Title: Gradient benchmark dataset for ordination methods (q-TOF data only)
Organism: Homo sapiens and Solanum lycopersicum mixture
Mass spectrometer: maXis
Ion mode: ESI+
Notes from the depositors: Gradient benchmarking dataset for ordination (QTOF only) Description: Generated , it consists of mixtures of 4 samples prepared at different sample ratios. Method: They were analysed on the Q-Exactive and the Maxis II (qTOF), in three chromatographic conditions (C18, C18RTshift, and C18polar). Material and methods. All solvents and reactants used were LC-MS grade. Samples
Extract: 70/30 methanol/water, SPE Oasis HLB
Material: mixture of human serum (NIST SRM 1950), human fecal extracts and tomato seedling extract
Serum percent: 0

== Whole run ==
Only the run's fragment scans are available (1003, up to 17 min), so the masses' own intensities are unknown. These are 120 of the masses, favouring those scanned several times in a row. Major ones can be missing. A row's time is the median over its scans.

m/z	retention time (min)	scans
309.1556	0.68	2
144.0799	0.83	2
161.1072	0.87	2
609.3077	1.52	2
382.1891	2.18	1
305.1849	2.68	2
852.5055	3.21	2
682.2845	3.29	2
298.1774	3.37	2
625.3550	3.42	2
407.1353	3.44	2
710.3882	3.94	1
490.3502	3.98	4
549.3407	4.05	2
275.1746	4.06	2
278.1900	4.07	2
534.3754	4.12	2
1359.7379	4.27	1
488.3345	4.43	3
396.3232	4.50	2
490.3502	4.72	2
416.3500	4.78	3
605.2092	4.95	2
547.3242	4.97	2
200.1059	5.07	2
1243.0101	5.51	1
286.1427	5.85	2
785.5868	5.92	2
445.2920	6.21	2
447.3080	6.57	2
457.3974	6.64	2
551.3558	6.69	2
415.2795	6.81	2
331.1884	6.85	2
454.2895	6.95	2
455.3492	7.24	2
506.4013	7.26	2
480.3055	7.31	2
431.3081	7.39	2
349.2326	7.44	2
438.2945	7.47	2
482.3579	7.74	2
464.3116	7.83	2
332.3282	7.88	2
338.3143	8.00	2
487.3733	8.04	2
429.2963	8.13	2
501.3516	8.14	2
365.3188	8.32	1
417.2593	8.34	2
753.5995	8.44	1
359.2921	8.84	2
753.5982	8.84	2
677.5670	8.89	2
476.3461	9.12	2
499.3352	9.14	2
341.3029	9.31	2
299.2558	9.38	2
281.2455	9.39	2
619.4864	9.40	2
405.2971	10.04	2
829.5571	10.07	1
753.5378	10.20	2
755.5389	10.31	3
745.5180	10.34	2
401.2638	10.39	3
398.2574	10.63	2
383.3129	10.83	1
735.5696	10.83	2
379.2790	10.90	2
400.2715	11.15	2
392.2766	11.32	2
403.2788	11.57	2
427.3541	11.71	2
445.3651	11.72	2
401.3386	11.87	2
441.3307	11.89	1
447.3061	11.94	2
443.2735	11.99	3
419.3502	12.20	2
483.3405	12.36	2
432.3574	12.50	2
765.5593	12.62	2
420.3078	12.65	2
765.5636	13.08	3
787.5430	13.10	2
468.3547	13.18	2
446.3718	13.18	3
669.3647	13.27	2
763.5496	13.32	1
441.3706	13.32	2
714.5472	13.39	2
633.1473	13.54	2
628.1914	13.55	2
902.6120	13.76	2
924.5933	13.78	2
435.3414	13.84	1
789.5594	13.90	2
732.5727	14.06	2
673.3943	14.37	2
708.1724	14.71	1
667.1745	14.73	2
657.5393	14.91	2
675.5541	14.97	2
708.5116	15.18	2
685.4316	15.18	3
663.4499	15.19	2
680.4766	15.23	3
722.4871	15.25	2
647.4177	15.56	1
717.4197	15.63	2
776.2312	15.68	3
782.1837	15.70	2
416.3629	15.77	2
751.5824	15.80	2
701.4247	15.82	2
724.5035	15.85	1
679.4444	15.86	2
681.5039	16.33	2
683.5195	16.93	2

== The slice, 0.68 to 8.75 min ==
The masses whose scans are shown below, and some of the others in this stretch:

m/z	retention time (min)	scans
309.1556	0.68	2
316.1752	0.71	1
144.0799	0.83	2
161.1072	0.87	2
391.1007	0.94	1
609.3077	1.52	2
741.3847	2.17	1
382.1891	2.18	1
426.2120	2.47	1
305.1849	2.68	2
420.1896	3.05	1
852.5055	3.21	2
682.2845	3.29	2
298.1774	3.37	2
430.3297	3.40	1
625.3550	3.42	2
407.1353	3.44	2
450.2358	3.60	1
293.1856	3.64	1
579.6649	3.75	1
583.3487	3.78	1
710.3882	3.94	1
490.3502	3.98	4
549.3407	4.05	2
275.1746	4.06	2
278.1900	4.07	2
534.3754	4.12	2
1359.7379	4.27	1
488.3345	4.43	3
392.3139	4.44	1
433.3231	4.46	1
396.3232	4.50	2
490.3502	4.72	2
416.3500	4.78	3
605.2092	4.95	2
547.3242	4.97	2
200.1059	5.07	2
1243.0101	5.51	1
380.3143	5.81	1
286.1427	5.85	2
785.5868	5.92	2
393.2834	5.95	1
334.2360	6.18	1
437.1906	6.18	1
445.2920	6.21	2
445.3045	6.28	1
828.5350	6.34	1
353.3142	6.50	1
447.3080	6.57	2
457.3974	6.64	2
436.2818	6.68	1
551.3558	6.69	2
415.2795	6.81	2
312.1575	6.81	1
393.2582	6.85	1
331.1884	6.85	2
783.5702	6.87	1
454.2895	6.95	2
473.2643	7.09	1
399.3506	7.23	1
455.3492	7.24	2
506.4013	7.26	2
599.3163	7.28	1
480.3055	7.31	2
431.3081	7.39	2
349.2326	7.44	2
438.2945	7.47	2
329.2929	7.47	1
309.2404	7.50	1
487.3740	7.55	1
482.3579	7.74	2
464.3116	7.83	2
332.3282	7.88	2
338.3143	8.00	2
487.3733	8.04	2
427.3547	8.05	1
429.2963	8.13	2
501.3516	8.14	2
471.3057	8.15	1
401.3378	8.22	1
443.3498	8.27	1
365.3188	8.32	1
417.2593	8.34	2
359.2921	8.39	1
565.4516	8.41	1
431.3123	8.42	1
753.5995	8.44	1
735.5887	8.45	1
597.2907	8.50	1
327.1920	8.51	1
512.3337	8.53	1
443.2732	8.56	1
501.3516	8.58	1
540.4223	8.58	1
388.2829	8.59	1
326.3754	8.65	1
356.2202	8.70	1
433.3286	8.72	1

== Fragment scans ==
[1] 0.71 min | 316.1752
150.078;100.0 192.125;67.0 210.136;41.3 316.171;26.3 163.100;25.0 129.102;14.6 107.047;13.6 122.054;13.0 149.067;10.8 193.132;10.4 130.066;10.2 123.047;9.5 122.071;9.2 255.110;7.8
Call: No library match. Ranked ion formulas (unconfirmed): C16H22N5O2+ 0.14. Fragments with one fitting formula: 129.102 C6H13N2O+, 122.071 C6H8N3+.

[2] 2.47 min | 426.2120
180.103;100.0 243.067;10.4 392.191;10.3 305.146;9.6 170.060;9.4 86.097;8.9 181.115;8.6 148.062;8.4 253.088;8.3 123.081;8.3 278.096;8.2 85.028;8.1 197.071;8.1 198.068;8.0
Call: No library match. No confident formula. Fragments with one fitting formula: 86.097 C5H12N+, 85.028 C4H5O2+.

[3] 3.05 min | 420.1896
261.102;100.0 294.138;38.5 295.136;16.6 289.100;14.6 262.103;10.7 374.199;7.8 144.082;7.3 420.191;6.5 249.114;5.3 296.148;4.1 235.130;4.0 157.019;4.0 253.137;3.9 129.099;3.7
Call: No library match. Ranked ion formulas (unconfirmed): C21H27FN3O5+ 0.08.

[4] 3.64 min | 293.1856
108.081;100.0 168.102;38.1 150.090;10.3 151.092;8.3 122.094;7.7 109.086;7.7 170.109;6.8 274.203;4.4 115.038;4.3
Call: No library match. Ranked ion formulas (unconfirmed): C16H25N2O3+ 0.17. Fragments with one fitting formula: 108.081 C7H10N+.

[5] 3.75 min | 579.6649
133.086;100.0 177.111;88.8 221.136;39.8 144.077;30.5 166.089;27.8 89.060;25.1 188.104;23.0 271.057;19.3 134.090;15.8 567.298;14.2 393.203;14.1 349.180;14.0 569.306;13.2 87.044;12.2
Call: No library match. No confident formula. Fragments with one fitting formula: 89.060 C4H9O2+, 87.044 C4H7O2+.

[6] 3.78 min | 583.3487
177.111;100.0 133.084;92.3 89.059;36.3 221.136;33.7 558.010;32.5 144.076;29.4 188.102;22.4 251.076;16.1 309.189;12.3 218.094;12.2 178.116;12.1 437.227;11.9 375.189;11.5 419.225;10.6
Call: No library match. Ranked ion formulas (unconfirmed): C29H51N4O6S+ 0.08. Fragments with one fitting formula: 144.076 C5H10N3O2+, 89.059 C4H9O2+.

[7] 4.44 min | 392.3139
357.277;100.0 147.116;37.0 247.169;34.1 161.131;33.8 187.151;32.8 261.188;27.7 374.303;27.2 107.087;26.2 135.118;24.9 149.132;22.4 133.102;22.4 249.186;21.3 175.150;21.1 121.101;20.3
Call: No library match. Ranked ion formulas (unconfirmed): C24H42NO3+ 0.94. If right, neutral C24H41NO3, [M+H]+. If C24H42NO3+: assigned ions: 374.303 C24H40NO2+, 357.277 C24H37O2+, 247.169 C16H23O2+, 161.131 C12H17+, 149.132 C11H17+, 147.116 C11H15+, 121.101 C9H13+. Neutral losses: H2O + NH3 to 357.277.

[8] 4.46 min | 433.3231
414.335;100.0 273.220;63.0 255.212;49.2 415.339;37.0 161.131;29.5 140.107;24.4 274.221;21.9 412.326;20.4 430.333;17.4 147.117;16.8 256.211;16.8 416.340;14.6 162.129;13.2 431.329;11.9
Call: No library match. No confident formula. Fragments with one fitting formula: 161.131 C12H17+, 140.107 C8H14NO+.

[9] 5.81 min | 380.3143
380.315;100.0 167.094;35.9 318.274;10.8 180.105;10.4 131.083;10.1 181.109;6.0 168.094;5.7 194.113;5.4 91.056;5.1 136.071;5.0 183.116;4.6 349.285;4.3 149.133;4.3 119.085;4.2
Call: Ion formula probably C23H42NO3+.
Candidates for C23H41NO3 [M+H]+, with the chance of each:
  CCCCCCC1OCC2(COC(=O)NCCCC)C(C)C=C(C)C1C2C: 18%
  CCCCCC(O)C=CC1C(O)CC2CC(=CCCCCNCCO)CC21: 3%
  other: 79%
Peak formulas, by exact mass:
  119.085 = C9H11+
  149.133 = C11H17+
  167.094 = C9H13NO2+•
  168.094 = C13H12+•
  181.109 = C10H15NO2+•
  183.116 = C14H15+
  380.315 = C23H42NO3+ (precursor)

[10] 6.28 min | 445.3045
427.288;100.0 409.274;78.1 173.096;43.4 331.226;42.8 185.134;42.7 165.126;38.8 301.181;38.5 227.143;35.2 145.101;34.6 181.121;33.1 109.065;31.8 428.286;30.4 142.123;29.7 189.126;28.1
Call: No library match. No confident formula. Fragments with one fitting formula: 145.101 C11H13+, 142.123 C8H16NO+, 109.065 C7H9O+.

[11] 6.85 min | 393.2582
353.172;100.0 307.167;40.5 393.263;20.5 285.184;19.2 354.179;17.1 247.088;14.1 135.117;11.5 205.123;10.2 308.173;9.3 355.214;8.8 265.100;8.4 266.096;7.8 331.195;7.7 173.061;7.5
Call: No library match. No confident formula. Fragments with one fitting formula: 135.117 C10H15+.

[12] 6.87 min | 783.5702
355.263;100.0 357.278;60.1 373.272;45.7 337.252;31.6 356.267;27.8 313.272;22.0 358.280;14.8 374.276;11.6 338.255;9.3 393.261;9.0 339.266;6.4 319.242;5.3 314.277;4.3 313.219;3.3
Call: [M+H]+ of C48H78O8; a weak lead is CC(CCC(=O)O)C1CCC2C3C(O)CC4CC(OC(=O)CCC(C)C5CCC6C7C(O)CC8CC(O)CCC8(C)C7CC(O)C56C)CCC4(C)C3CCC12C or something close to it.
Candidates for C48H78O8 [M+H]+, with the chance of each:
  CC(CCC(=O)O)C1CCC2C3C(O)CC4CC(OC(=O)CCC(C)C5CCC6C7C(O)CC8CC(O)CCC8(C)C7CC(O)C56C)CCC4(C)C3CCC12C: 21%
  CC(CCC(=O)OC1CCC2(C)C(C1)CC(O)C1C2CC(O)C2(C)C(C(C)CCC(=O)O)CCC12)C1CCC2C3CCC4CC(O)CCC4(C)C3CC(O)C12C: 10%
  CC(CCC(=O)OC1CCC2(C)C(C1)CC(O)C1C2CC(O)C2(C)C(C(C)CCC(=O)O)CCC12)C1CCC2C3C(O)CC4CC(O)CCC4(C)C3CCC12C: 7%
  other: 62%
Peak formulas, by exact mass:
  313.272 = C19H37O3+
  319.242 = C24H31+
  337.252 = C24H33O+
  339.266 = C24H35O+
  355.263 = C24H35O2+
  357.278 = C24H37O2+
  373.272 = C24H37O3+
  393.261 = C23H37O5+

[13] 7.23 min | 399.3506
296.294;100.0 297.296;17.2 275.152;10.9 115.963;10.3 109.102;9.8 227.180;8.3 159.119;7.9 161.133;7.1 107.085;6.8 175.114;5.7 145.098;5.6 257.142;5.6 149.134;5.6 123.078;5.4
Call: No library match. No confident formula. Fragments with one fitting formula: 161.133 C12H17+, 107.085 C8H11+.

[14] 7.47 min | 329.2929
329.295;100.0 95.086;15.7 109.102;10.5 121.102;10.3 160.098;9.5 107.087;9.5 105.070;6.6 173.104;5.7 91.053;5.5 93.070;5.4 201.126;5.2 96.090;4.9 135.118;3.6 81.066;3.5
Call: Ion formula probably C22H37N2+.

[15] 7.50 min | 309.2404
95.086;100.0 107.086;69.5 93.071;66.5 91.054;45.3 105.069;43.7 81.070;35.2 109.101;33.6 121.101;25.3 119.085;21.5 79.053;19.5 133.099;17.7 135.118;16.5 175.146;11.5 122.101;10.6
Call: The ion is C19H33O3+. Another ion of the same compound would help confirm this.
Peak formulas, by exact mass:
  79.053 = C6H7+
  81.070 = C6H9+
  91.054 = C7H7+
  105.069 = C8H9+
  107.086 = C8H11+
  109.101 = C8H13+
  119.085 = C9H11+ (loss of C10H22O3)
  121.101 = C9H13+ (loss of C10H20O3)

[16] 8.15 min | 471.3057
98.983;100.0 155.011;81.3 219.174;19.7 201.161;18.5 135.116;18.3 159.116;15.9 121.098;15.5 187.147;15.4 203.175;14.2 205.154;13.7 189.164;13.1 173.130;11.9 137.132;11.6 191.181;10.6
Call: A weak lead: LPG O-16:0, C22H47O8P, [M+H]+.
Peak formulas, by exact mass:
  98.983 = H4O4P+
  135.116 = C10H15+
  137.132 = C10H17+
  159.116 = C12H15+
  187.147 = C14H19+
  189.164 = C14H21+
  219.174 = C15H23O+

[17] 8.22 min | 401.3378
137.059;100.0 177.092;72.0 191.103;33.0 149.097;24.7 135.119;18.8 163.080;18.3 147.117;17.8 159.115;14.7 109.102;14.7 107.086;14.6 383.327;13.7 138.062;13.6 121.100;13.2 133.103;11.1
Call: Ion formula probably C27H45O2+.

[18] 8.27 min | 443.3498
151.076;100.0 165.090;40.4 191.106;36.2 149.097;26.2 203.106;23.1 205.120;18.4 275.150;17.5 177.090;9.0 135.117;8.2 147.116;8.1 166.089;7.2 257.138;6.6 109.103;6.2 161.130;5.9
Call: Ion C29H47O3+, likely [M+H]+ of C29H46O3; structure open. Class: Prenol lipids.
Peak formulas, by exact mass:
  135.117 = C10H15+
  147.116 = C11H15+
  149.097 = C10H13O+
  151.076 = C9H11O2+
  165.090 = C10H13O2+
  177.090 = C11H13O2+
  191.106 = C12H15O2+
  203.106 = C13H15O2+

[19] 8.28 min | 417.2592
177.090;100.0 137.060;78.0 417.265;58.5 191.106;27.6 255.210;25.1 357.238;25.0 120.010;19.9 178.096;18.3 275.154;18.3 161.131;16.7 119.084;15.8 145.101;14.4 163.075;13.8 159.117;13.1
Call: Ion formula probably C25H37O5+. A better scan would help confirm this.
Peak formulas, by exact mass:
  119.084 = C9H11+
  137.060 = C8H9O2+
  145.101 = C11H13+
  159.117 = C12H15+
  161.131 = C12H17+
  163.075 = C10H11O2+
  177.090 = C11H13O2+
  191.106 = C12H15O2+
  255.210 = C19H27+ (loss of C6H10O5)
  417.265 = C25H37O5+ (precursor)

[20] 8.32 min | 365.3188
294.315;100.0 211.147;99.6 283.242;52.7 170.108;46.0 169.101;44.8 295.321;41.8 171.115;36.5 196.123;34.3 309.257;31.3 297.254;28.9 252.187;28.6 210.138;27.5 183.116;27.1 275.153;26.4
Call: Ion formula probably C27H41+. A better scan would help confirm this.

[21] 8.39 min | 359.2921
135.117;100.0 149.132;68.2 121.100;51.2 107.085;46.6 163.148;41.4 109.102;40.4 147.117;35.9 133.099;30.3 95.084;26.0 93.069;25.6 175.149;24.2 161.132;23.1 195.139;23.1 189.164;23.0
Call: [M+H-H2O]+ of C24H40O3; a weak lead is Lithocholic acid, CC(CCC(=O)O)C1CCC2C3CCC4CC(O)CCC4(C)C3CCC12C or something close to it. Class: Steroids and steroid derivatives.
Candidates for C24H40O3 [M+H-H2O]+, with the chance of each:
  Lithocholic acid, CC(CCC(=O)O)C1CCC2C3CCC4CC(O)CCC4(C)C3CCC12C: 47%
  CC(CCC(=O)O)C1CCC2C3CCC4CCCC(O)C4(C)C3CCC12C: 4%
  CC(CCC1CCC2C3CCC4CC(O)CCC4(C)C3CCC12C)C(=O)O: 3%
  other: 46%
Peak formulas, by exact mass:
  93.069 = C7H9+
  107.085 = C8H11+
  109.102 = C8H13+
  121.100 = C9H13+
  135.117 = C10H15+
  147.117 = C11H15+
  149.132 = C11H17+
  161.132 = C12H17+ (loss of C12H22O2)
  163.148 = C12H19+ (loss of C12H20O2)
  189.164 = C14H21+ (loss of C10H18O2)

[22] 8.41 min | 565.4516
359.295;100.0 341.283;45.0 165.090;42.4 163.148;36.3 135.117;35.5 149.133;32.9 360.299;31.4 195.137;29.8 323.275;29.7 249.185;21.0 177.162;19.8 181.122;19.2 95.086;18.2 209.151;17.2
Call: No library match. No confident formula. Fragments with one fitting formula: 163.148 C12H19+, 149.133 C11H17+, 135.117 C10H15+, 95.086 C7H11+.

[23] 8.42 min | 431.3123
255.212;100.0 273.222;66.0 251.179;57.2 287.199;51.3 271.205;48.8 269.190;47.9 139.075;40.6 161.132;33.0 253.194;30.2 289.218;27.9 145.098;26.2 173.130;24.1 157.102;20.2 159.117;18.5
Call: Ion C27H43O4+, likely [M+H]+ of C27H42O4; structure open.
Peak formulas, by exact mass:
  139.075 = C8H11O2+
  159.117 = C12H15+
  161.132 = C12H17+
  253.194 = C19H25+ (loss of C8H18O4)
  269.190 = C19H25O+ (loss of C8H18O3)
  271.205 = C19H27O+ (loss of C8H16O3)
  273.222 = C19H29O+ (loss of C8H14O3)
  287.199 = C19H27O2+ (loss of C8H16O2)

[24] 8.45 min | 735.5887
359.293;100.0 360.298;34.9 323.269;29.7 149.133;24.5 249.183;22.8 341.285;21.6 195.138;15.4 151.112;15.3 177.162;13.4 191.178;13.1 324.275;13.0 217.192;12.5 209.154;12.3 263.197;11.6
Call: Ion formula probably C48H79O5+. Another ion of the same compound would help confirm this.

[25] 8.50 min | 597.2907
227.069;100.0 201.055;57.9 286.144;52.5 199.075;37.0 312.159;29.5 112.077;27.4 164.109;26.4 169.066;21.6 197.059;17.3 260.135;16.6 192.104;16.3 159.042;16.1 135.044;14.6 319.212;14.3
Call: Ion formula probably C36H41N2O6+. Class: Benzodioxoles.
Candidates for C36H40N2O6 [M+H]+, with the chance of each:
  O=C(C=CC1C(C=Cc2ccc3c(c2)OCO3)C(C=Cc2ccc3c(c2)OCO3)C1C(=O)N1CCCCC1)N1CCCCC1: 4%
  O=C(C1C=CC(C=Cc2ccc3c(c2)OCO3)C(C=Cc2ccc3c(c2)OCO3)C1C(=O)N1CCCCC1)N1CCCCC1: 4%
  Berbamunine, COc1cc2c(cc1O)C(Cc1ccc(Oc3cc(CC4c5cc(O)c(OC)cc5CCN4C)ccc3O)cc1)N(C)CC2: 4%
  other: 88%
Peak formulas, by exact mass:
  135.044 = C8H7O2+
  197.059 = C13H9O2+
  199.075 = C13H11O2+
  201.055 = C12H9O3+
  227.069 = C14H11O3+
  286.144 = C17H20NO3+
  312.159 = C19H22NO3+
  319.212 = C16H31O6+

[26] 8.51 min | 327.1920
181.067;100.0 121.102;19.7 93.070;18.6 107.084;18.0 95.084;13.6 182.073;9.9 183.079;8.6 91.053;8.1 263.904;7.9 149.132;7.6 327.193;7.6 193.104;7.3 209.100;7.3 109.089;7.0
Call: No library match. No confident formula. Fragments with one fitting formula: 149.132 C11H17+, 93.070 C7H9+, 91.053 C7H7+.

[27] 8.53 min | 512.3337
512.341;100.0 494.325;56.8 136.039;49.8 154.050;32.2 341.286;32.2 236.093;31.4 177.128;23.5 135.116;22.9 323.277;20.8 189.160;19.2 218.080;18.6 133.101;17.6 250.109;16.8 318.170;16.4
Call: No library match. No confident formula. Neutral losses: H2O to 494.325. Fragments with one fitting formula: 154.050 C7H8NO3+, 135.116 C10H15+, 133.101 C10H13+.

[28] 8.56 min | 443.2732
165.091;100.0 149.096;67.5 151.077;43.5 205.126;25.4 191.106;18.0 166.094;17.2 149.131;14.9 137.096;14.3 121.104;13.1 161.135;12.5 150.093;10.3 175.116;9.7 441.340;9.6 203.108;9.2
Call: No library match. No confident formula. Fragments with one fitting formula: 149.096 C10H13O+, 137.096 C9H13O+.

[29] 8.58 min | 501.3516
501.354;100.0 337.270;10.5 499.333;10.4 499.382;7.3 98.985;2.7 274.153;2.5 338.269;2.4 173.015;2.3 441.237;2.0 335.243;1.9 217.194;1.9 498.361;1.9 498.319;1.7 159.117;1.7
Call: The ion is C29H50NaO5+. Another ion of the same compound would help confirm this.

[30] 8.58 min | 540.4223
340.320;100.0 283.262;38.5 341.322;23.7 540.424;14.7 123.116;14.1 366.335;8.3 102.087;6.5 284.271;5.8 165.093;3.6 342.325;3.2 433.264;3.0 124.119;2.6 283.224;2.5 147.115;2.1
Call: Ion C31H58NO6+, likely [M+H]+ of C31H57NO6; structure open. Class: Fatty Acyls.
Candidates for C31H57NO6 [M+H]+, with the chance of each:
  CCCCCCCCCCCCCCCC(=O)OCCN1C(C)(C)CC(OC(=O)CCC(=O)O)CC1(C)C (in silico): 23%
  other: 77%
Peak formulas, by exact mass:
  123.116 = C9H15+
  283.262 = C18H35O2+
  340.320 = C21H42NO2+
  366.335 = C23H44NO2+ (loss of C8H14O4)
  540.424 = C31H58NO6+ (precursor)

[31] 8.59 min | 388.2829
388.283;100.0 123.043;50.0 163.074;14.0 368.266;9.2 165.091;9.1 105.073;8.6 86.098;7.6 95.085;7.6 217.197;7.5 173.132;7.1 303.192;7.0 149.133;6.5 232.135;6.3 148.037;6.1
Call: Ion formula probably C24H38NO3+.

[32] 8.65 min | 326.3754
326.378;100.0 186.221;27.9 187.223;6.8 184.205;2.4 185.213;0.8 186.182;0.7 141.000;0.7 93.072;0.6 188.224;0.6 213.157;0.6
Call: Likely Didecyl-dimethylammonium, CCCCCCCCCC[N+](C)(C)CCCCCCCCCC or a close isomer (C22H48N, [M]+). Class: Organonitrogen compounds. A better scan would help confirm this.
Peak formulas, by exact mass:
  186.221 = C12H28N+ (loss of C10H20)
  326.378 = C22H48N+ (precursor)

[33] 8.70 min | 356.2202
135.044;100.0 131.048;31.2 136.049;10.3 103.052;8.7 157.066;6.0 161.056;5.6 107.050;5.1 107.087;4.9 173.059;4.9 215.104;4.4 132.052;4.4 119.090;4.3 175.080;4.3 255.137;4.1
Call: The ion is C22H30NO3+. A better scan would help confirm this.
Peak formulas, by exact mass:
  131.048 = C9H7O+
  135.044 = C8H7O2+
  173.059 = C11H9O2+ (loss of C11H21NO)
  255.137 = C17H19O2+ (loss of C5H11NO)

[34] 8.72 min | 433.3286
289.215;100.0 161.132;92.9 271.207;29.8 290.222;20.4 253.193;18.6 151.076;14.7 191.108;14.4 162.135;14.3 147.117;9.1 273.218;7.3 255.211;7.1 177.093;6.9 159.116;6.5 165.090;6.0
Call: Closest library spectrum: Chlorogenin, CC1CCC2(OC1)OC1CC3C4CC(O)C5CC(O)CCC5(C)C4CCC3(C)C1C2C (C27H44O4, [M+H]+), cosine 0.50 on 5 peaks; too weak to name it. Ranked ion formulas (unconfirmed): C27H45O4+ 0.74. If C27H45O4+: fragment formulas: 289.215 C19H29O2+, 255.211 C19H27+, 161.132 C12H17+, 159.116 C12H15+, 151.076 C9H11O2+, 147.117 C11H15+.

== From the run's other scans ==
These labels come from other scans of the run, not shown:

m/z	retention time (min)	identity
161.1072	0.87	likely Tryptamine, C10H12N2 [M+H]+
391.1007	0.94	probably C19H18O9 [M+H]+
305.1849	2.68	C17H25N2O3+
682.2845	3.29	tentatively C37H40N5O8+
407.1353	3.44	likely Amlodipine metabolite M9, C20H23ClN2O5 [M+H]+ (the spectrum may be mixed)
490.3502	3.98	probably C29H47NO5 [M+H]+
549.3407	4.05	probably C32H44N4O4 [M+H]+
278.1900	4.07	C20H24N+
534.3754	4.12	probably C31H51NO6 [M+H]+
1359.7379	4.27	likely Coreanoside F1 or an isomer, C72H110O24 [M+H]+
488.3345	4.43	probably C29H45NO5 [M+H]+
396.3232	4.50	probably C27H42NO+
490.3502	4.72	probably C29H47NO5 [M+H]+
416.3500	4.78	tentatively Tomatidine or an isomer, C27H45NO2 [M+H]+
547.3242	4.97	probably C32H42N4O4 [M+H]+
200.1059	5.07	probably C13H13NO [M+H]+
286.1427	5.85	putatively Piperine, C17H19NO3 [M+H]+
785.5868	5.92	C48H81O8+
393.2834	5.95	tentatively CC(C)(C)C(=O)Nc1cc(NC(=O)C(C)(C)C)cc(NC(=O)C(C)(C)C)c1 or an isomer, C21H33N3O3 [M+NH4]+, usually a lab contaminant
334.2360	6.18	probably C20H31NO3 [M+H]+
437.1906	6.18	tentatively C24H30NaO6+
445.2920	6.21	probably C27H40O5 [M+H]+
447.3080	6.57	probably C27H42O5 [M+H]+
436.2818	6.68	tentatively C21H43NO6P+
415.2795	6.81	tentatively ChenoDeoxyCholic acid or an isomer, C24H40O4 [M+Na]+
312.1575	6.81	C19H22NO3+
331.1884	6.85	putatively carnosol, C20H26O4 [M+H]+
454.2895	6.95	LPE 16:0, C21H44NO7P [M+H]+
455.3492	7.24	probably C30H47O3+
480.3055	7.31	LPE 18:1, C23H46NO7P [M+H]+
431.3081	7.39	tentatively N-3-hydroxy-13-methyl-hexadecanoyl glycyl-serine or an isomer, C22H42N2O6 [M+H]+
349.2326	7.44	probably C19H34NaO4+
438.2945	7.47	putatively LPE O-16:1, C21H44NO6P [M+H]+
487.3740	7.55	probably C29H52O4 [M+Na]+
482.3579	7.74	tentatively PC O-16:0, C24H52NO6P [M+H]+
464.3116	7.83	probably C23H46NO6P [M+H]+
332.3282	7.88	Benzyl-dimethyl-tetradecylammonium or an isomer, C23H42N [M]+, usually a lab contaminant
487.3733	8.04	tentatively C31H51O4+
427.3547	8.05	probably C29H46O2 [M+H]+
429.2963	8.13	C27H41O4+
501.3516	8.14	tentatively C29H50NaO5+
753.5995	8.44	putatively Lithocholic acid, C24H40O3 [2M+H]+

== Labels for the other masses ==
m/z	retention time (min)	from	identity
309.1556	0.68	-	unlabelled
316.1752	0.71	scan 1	unlabelled
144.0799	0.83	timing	probably [M+H-NH3]+ of the molecule that gives 161.1072 (likely Tryptamine)
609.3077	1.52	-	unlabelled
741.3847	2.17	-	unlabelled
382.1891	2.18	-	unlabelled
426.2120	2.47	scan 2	unlabelled
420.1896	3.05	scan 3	unlabelled
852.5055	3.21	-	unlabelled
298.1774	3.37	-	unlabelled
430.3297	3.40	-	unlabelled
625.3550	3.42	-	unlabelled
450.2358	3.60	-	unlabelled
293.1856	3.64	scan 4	unlabelled
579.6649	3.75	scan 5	unlabelled
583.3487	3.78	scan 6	unlabelled
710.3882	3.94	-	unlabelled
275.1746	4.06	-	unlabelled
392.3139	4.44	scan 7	unlabelled
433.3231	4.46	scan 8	unlabelled
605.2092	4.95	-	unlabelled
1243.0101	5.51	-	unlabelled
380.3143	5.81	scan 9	tentatively C23H42NO3+
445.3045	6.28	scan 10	unlabelled
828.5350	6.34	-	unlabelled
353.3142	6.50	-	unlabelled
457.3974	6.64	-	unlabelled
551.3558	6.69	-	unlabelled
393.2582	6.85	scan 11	unlabelled
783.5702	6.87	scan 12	tentatively CC(CCC(=O)O)C1CCC2C3C(O)CC4CC(OC(=O)CCC(C)C5CCC6C7C(O)CC8CC(O)CCC8(C)C7CC(O)C56C)CCC4(C)C3CCC12C or an isomer, C48H78O8 [M+H]+
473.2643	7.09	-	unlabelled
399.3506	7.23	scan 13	unlabelled
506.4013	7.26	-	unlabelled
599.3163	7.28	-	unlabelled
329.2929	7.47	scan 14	tentatively C22H37N2+
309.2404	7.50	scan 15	probably C19H33O3+
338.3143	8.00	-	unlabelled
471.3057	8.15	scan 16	tentatively LPG O-16:0, C22H47O8P [M+H]+
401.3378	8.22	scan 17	tentatively C27H45O2+
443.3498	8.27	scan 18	probably C29H46O3 [M+H]+
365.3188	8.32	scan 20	tentatively C27H41+
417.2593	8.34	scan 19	tentatively C25H37O5+
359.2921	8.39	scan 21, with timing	probably [M+H-H2O]+ of the molecule that gives 753.5995 (putatively Lithocholic acid)
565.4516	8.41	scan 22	unlabelled
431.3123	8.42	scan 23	probably C27H42O4 [M+H]+
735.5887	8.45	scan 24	tentatively C48H79O5+
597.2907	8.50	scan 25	tentatively C36H41N2O6+
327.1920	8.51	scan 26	unlabelled
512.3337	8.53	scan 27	unlabelled
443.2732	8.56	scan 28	unlabelled
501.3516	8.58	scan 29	probably C29H50NaO5+
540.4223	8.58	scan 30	probably C31H57NO6 [M+H]+
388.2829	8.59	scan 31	tentatively C24H38NO3+
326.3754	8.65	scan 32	likely Didecyl-dimethylammonium or an isomer, C22H48N [M]+, usually a lab contaminant
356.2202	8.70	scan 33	probably C22H30NO3+
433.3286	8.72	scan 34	unlabelled

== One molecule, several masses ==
- At 0.87 min, 2 masses probably come from one molecule, likely Tryptamine (C10H12N2): 161.1072 [M+H]+ and 144.0799 [M+H-NH3]+.
- At 8.44 min, 2 masses probably come from one molecule, putatively Lithocholic acid (C24H40O3): 753.5995 [2M+H]+ and 359.2921 [M+H-H2O]+.